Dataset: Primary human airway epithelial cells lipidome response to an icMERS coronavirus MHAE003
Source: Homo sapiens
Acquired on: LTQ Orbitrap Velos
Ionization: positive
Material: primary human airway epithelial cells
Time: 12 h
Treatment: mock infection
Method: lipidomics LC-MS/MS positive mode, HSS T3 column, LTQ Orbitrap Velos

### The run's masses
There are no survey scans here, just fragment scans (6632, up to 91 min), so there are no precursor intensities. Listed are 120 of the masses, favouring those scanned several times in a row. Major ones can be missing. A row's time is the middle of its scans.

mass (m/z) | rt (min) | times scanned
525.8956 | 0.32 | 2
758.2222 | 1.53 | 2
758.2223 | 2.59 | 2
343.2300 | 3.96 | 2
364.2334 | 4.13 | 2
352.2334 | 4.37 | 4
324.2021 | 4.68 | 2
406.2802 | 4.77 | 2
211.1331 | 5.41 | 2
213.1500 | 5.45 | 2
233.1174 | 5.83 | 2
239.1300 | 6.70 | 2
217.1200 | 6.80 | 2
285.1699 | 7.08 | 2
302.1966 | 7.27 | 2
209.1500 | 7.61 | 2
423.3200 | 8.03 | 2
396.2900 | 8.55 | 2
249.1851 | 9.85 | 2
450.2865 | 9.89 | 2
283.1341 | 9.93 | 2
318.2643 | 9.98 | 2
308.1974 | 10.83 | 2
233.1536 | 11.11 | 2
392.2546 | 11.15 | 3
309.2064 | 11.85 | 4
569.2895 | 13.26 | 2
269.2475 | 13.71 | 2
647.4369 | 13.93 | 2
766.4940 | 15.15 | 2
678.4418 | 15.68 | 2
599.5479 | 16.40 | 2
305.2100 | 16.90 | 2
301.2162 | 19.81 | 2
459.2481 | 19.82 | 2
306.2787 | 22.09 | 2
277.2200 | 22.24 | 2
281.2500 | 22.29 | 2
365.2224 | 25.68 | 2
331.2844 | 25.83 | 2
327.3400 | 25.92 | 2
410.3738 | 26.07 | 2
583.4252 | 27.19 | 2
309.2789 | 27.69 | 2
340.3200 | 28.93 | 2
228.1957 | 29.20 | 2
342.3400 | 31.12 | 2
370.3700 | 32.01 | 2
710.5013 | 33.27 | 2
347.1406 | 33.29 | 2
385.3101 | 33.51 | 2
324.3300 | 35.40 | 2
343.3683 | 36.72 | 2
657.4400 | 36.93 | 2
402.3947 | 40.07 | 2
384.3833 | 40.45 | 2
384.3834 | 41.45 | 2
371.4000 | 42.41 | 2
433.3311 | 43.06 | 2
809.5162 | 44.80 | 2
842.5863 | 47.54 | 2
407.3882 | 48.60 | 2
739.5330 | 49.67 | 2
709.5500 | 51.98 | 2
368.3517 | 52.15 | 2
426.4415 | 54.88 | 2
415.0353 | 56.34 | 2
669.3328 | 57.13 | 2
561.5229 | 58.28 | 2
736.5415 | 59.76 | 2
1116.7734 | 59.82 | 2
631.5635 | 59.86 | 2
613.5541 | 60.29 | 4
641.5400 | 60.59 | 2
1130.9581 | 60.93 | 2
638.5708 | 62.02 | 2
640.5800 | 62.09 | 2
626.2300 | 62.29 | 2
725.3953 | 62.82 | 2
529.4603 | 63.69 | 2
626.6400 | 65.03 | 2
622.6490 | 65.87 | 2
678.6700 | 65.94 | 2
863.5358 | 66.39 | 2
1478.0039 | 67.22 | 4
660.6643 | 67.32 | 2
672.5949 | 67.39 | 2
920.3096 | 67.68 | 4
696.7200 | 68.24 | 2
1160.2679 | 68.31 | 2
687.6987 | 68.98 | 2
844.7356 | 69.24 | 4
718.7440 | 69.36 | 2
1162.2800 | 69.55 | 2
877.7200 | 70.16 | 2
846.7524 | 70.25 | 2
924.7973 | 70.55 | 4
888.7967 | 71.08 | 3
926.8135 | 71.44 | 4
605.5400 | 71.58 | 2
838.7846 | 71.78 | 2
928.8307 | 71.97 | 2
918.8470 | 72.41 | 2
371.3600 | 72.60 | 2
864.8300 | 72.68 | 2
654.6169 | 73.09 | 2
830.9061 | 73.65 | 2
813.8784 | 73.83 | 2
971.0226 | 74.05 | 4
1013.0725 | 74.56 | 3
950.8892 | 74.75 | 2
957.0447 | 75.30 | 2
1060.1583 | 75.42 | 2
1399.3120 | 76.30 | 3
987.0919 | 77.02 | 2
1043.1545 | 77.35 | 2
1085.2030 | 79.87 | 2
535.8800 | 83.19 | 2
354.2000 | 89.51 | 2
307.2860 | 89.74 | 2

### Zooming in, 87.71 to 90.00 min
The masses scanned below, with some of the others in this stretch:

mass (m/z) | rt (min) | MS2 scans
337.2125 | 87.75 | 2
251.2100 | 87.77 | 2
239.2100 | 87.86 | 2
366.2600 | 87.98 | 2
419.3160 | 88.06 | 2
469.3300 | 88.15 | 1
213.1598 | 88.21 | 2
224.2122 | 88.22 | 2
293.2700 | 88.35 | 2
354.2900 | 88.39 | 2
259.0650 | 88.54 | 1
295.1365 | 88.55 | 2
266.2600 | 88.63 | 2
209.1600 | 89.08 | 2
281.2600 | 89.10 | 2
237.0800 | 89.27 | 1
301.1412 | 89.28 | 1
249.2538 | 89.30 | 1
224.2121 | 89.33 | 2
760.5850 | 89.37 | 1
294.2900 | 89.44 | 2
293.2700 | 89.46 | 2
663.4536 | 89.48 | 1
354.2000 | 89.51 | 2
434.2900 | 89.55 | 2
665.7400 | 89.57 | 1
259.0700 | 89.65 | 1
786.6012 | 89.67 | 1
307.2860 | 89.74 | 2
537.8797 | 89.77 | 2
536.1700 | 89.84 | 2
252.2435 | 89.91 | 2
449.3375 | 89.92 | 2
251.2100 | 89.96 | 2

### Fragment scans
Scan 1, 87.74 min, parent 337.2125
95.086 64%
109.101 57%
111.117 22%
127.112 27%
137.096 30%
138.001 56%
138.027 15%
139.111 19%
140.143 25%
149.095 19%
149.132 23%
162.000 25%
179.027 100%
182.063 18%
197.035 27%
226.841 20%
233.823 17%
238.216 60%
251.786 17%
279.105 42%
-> Fragments with one fitting formula: 140.143 C9H18N+, 127.112 C8H15O+, 111.117 C8H15+, 109.101 C8H13+, 95.086 C7H11+.

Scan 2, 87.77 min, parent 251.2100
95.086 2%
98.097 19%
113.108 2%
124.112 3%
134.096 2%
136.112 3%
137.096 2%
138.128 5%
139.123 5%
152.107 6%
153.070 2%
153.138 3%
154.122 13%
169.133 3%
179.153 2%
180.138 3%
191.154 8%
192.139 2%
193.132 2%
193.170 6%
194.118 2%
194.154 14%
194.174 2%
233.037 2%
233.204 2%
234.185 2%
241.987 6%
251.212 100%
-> Precursor loses NH3 to 234.185. Formula candidates: C15H27N2O+, score 0.71. Top candidate: [M+H]+ of C15H26N2O. Assuming C15H27N2O+: assigned ions: 234.185 C15H24NO+, 194.154 C12H20NO+, 193.170 C12H21N2+, 192.139 C12H18NO+, 191.154 C12H19N2+, 180.138 C11H18NO+, 179.153 C11H19N2+, 169.133 C9H17N2O+, 154.122 C9H16NO+, 153.138 C9H17N2+, 152.107 C9H14NO+, 139.123 C8H15N2+, 138.128 C9H16N+, 137.096 C9H13O+, 136.112 C9H14N+, 134.096 C9H12N+, 124.112 C8H14N+, 113.108 C6H13N2+, 98.097 C6H12N+, 95.086 C7H11+.

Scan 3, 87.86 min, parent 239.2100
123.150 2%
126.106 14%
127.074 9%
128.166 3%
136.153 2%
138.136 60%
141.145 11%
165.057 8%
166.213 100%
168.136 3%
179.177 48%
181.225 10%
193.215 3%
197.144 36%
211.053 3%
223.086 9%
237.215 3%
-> Composition C14H27N2O+; not identified further. This scan alone may not settle the call. Some main peaks are unassigned, so the spectrum may be mixed.

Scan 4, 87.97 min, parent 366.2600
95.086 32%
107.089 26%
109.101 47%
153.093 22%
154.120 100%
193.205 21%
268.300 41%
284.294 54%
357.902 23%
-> Fragments with one fitting formula: 109.101 C8H13+, 95.086 C7H11+.

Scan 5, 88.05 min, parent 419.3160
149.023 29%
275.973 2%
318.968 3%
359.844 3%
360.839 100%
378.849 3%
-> Ion C26H43O4+, likely [M+H]+ of C26H42O4; structure open. Some main peaks are unassigned, so the spectrum may be mixed.

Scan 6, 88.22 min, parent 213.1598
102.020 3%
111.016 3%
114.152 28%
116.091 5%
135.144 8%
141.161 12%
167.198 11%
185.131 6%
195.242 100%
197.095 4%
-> Composition C11H21N2O2+; not identified further. This scan alone may not settle the call. Some main peaks are unassigned, so the spectrum may be mixed.

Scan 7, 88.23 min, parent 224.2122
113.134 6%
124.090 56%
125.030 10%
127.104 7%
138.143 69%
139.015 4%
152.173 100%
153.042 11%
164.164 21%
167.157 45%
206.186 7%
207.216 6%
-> Composition C13H26N3+; not identified further. This scan alone may not settle the call. Some main peaks are unassigned, so the spectrum may be mixed.

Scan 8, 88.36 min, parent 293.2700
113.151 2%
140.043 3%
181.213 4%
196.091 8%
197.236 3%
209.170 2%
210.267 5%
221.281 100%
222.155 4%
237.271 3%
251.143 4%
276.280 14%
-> Composition C17H33N4+; not identified further. This scan alone may not settle the call. Some main peaks are unassigned, so the spectrum may be mixed.

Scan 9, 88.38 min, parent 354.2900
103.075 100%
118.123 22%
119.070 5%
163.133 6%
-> Fragments with one fitting formula: 119.070 C5H11O3+, 118.123 C6H16NO+.

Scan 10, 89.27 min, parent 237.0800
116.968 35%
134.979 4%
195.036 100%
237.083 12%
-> Likely inorganic or metal-containing ion. Confidence 0.93.

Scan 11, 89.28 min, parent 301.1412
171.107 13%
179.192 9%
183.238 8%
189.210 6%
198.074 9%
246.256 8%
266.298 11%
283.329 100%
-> Ion formula probably C16H22NaO4+.

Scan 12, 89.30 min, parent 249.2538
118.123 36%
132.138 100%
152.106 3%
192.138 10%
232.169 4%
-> Fragments with one fitting formula: 132.138 C7H18NO+, 118.123 C6H16NO+.

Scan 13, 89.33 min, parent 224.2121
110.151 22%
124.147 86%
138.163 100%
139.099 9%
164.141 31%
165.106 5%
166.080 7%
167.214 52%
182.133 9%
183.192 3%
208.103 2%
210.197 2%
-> Composition C13H26N3+; not identified further. This scan alone may not settle the call. Some main peaks are unassigned, so the spectrum may be mixed.

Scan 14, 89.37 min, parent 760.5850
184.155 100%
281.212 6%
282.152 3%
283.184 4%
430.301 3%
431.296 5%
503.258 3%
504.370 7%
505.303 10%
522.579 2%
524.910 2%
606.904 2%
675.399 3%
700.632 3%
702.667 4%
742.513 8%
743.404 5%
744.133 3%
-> Composition C42H83NO8P+; not identified further. This scan alone may not settle the call. Some main peaks are unassigned, so the spectrum may be mixed.

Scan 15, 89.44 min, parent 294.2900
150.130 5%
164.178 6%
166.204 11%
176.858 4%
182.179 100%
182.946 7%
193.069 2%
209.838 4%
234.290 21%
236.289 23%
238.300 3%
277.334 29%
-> Ion C18H36N3+, likely [M+H]+ of C18H35N3; structure open. This scan alone may not settle the call. Confidence 0.81.

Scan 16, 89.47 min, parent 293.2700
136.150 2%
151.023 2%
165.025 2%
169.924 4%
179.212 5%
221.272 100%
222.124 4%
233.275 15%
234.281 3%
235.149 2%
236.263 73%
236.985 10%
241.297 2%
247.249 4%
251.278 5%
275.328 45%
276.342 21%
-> Composition C17H33N4+; not identified further. This scan alone may not settle the call. Some main peaks are unassigned, so the spectrum may be mixed.

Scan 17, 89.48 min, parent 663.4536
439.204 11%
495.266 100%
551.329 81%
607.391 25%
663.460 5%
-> [M+H]+ of C42H63O4P, probably Tris(2,4-di-tert-butylphenyl)phosphate, CC(C)(C)c1ccc(OP(=O)(Oc2ccc(C(C)(C)C)cc2C(C)(C)C)Oc2ccc(C(C)(C)C)cc2C(C)(C)C)c(C(C)(C)C)c1. Confidence 0.80.
Peak assignments: m/z 439.204 C26H32O4P+ | m/z 495.266 C30H40O4P+ (loss of C12H24) | m/z 551.329 C34H48O4P+ (loss of C8H16) | m/z 607.391 C38H56O4P+ (loss of C4H8) | m/z 663.460 C42H64O4P+ precursor
Chance of each structure for C42H63O4P [M+H]+: 80% Tris(2,4-di-tert-butylphenyl)phosphate, CC(C)(C)c1ccc(OP(=O)(Oc2ccc(C(C)(C)C)cc2C(C)(C)C)Oc2ccc(C(C)(C)C)cc2C(C)(C)C)c(C(C)(C)C)c1 | 4% tris(3,5-ditert-butylphenyl) phosphate, CC(C)(C)c1cc(OP(=O)(Oc2cc(C(C)(C)C)cc(C(C)(C)C)c2)Oc2cc(C(C)(C)C)cc(C(C)(C)C)c2)cc(C(C)(C)C)c1 | 16% not listed

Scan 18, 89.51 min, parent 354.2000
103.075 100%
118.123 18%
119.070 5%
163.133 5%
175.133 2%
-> Fragments with one fitting formula: 163.133 C8H19O3+, 119.070 C5H11O3+, 118.123 C6H16NO+. Formula candidates: C17H28N3O5+, score 0.11.

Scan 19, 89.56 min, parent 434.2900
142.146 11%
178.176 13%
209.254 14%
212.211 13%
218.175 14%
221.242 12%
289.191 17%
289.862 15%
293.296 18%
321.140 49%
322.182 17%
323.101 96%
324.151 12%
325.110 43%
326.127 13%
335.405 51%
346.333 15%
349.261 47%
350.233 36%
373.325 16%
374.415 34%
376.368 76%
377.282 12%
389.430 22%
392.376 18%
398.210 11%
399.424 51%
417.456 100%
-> Ion formula probably C25H40NO5+. Some main peaks are unassigned, so the spectrum may be mixed.

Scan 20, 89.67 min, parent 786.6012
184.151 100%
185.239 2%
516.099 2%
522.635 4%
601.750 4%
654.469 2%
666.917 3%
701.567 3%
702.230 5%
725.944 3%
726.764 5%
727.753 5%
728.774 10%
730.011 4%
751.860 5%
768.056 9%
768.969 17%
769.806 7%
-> Ion formula probably C44H85NO8P+. Some main peaks are unassigned, so the spectrum may be mixed.

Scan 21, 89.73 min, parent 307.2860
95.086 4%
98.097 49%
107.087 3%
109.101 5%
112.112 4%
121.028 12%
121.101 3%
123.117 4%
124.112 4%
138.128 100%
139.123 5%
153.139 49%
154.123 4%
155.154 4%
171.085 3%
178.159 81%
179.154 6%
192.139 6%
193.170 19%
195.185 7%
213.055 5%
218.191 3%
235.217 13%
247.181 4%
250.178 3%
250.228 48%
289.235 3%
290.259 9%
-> Ion C18H35N4+, likely [M+H]+ of C18H34N4; structure open. Confidence 0.98.
Peak assignments: m/z 95.086 C7H11+ | m/z 98.097 C6H12N+ | m/z 109.101 C8H13+ (loss of C10H22N4) | m/z 112.112 C7H14N+ (loss of C11H21N3) | m/z 138.128 C9H16N+ (loss of C9H19N3) | m/z 139.123 C8H15N2+ (loss of C10H20N2) | m/z 153.139 C9H17N2+ (loss of C9H18N2) | m/z 178.159 C12H20N+ (loss of C6H15N3) | m/z 179.154 C11H19N2+ (loss of C7H16N2) | m/z 193.170 C12H21N2+ (loss of C6H14N2) | m/z 195.185 C12H23N2+ (loss of C6H12N2) | m/z 235.217 C15H27N2+ (loss of C3H8N2) | m/z 250.228 C15H28N3+ (loss of C3H7N) | m/z 290.259 C18H32N3+ (loss of NH3)
Chance of each structure for C18H34N4 [M+H]+: 22% CC1(C)CC(=NN=C2CC(C)(C)NC(C)(C)C2)CC(C)(C)N1 | 9% CCC1CC(=NN=C2CC(C)(C)NC(C)(C)C2)CC(C)(C)N1 | 69% not listed

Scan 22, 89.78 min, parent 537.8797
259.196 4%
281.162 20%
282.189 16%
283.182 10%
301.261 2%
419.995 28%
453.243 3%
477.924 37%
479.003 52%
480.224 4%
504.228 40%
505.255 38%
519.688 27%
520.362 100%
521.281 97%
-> Likely inorganic or metal-containing ion. This scan alone may not settle the call. Confidence 0.78.

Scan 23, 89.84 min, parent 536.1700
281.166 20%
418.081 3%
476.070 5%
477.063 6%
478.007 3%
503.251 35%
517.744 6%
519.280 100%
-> Likely siloxane background ion. This scan alone may not settle the call. Confidence 0.93.

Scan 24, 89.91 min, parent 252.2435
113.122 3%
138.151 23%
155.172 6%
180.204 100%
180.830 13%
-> Composition C15H30N3+; not identified further. This scan alone may not settle the call. Some main peaks are unassigned, so the spectrum may be mixed.

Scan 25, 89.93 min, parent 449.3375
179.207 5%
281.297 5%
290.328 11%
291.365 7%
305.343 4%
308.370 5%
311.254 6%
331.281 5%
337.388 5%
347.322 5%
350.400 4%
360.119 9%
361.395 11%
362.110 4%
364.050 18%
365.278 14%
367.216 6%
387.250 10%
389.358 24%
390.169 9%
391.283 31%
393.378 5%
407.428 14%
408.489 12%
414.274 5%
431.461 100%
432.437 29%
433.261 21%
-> Ion formula probably C26H45N2O4+. This scan alone may not settle the call.

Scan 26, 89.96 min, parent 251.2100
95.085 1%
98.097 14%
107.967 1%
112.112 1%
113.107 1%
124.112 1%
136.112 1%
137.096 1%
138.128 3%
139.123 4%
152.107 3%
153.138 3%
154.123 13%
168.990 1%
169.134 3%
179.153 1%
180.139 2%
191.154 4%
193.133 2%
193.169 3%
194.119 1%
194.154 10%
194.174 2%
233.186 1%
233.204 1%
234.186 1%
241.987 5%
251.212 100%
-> Formula candidates: C15H27N2O+, score 0.71. Top candidate: [M+H]+ of C15H26N2O. Assuming C15H27N2O+: fragments: 234.186 C15H24NO+, 194.154 C12H20NO+, 193.169 C12H21N2+, 193.133 C11H17N2O+, 191.154 C12H19N2+, 180.139 C11H18NO+, 179.153 C11H19N2+, 169.134 C9H17N2O+, 154.123 C9H16NO+, 153.138 C9H17N2+, 152.107 C9H14NO+, 139.123 C8H15N2+, 138.128 C9H16N+, 137.096 C9H13O+, 136.112 C9H14N+, 124.112 C8H14N+, 113.107 C6H13N2+, 112.112 C7H14N+, 98.097 C6H12N+, 95.085 C7H11+.

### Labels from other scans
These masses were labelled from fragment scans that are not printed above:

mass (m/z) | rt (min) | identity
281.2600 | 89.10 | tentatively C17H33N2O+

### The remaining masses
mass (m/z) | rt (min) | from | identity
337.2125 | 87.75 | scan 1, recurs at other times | unassigned (perhaps background, or a peak's tail)
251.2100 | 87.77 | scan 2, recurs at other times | unassigned (perhaps background, or a peak's tail)
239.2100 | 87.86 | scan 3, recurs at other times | probably C14H27N2O+ (the spectrum may be mixed) (perhaps background, or a peak's tail)
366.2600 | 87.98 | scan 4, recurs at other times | unassigned (perhaps background, or a peak's tail)
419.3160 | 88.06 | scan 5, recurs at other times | probably C26H42O4 [M+H]+ (the spectrum may be mixed) (perhaps background, or a peak's tail)
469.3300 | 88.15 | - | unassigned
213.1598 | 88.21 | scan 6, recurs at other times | probably C11H21N2O2+ (the spectrum may be mixed) (perhaps background, or a peak's tail)
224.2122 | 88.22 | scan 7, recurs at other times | probably C13H26N3+ (the spectrum may be mixed) (perhaps background, or a peak's tail)
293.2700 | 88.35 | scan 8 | probably C17H33N4+ (the spectrum may be mixed)
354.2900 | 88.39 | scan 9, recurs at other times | unassigned (perhaps background, or a peak's tail)
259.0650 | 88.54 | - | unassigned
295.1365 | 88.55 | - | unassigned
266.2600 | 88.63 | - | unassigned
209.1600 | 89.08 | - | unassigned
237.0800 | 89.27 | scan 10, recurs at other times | probably an inorganic or metal-containing ion (perhaps background, or a peak's tail)
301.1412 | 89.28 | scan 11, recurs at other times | tentatively C16H22NaO4+ (perhaps background, or a peak's tail)
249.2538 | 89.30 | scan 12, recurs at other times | unassigned (perhaps background, or a peak's tail)
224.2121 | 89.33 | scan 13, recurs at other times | probably C13H26N3+ (the spectrum may be mixed) (perhaps background, or a peak's tail)
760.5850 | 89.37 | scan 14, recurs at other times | probably C42H83NO8P+ (the spectrum may be mixed) (perhaps background, or a peak's tail)
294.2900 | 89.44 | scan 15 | probably C18H35N3 [M+H]+
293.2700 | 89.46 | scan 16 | probably C17H33N4+ (the spectrum may be mixed)
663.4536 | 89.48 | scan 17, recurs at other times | likely Tris(2,4-di-tert-butylphenyl)phosphate, C42H63O4P [M+H]+, usually a lab contaminant (perhaps background, or a peak's tail)
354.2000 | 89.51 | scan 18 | unassigned
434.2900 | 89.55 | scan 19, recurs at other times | tentatively C25H40NO5+ (the spectrum may be mixed) (perhaps background, or a peak's tail)
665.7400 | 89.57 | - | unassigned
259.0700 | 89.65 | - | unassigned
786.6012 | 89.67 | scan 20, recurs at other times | tentatively C44H85NO8P+ (the spectrum may be mixed) (perhaps background, or a peak's tail)
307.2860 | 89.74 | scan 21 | probably C18H34N4 [M+H]+
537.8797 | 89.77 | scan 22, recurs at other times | probably an inorganic or metal-containing ion (perhaps background, or a peak's tail)
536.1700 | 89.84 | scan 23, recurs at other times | probably a siloxane background ion (perhaps background, or a peak's tail)
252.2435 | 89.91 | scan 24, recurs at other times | probably C15H30N3+ (the spectrum may be mixed) (perhaps background, or a peak's tail)
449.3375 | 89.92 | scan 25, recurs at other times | tentatively C26H45N2O4+ (perhaps background, or a peak's tail)
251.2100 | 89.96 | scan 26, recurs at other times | unassigned (perhaps background, or a peak's tail)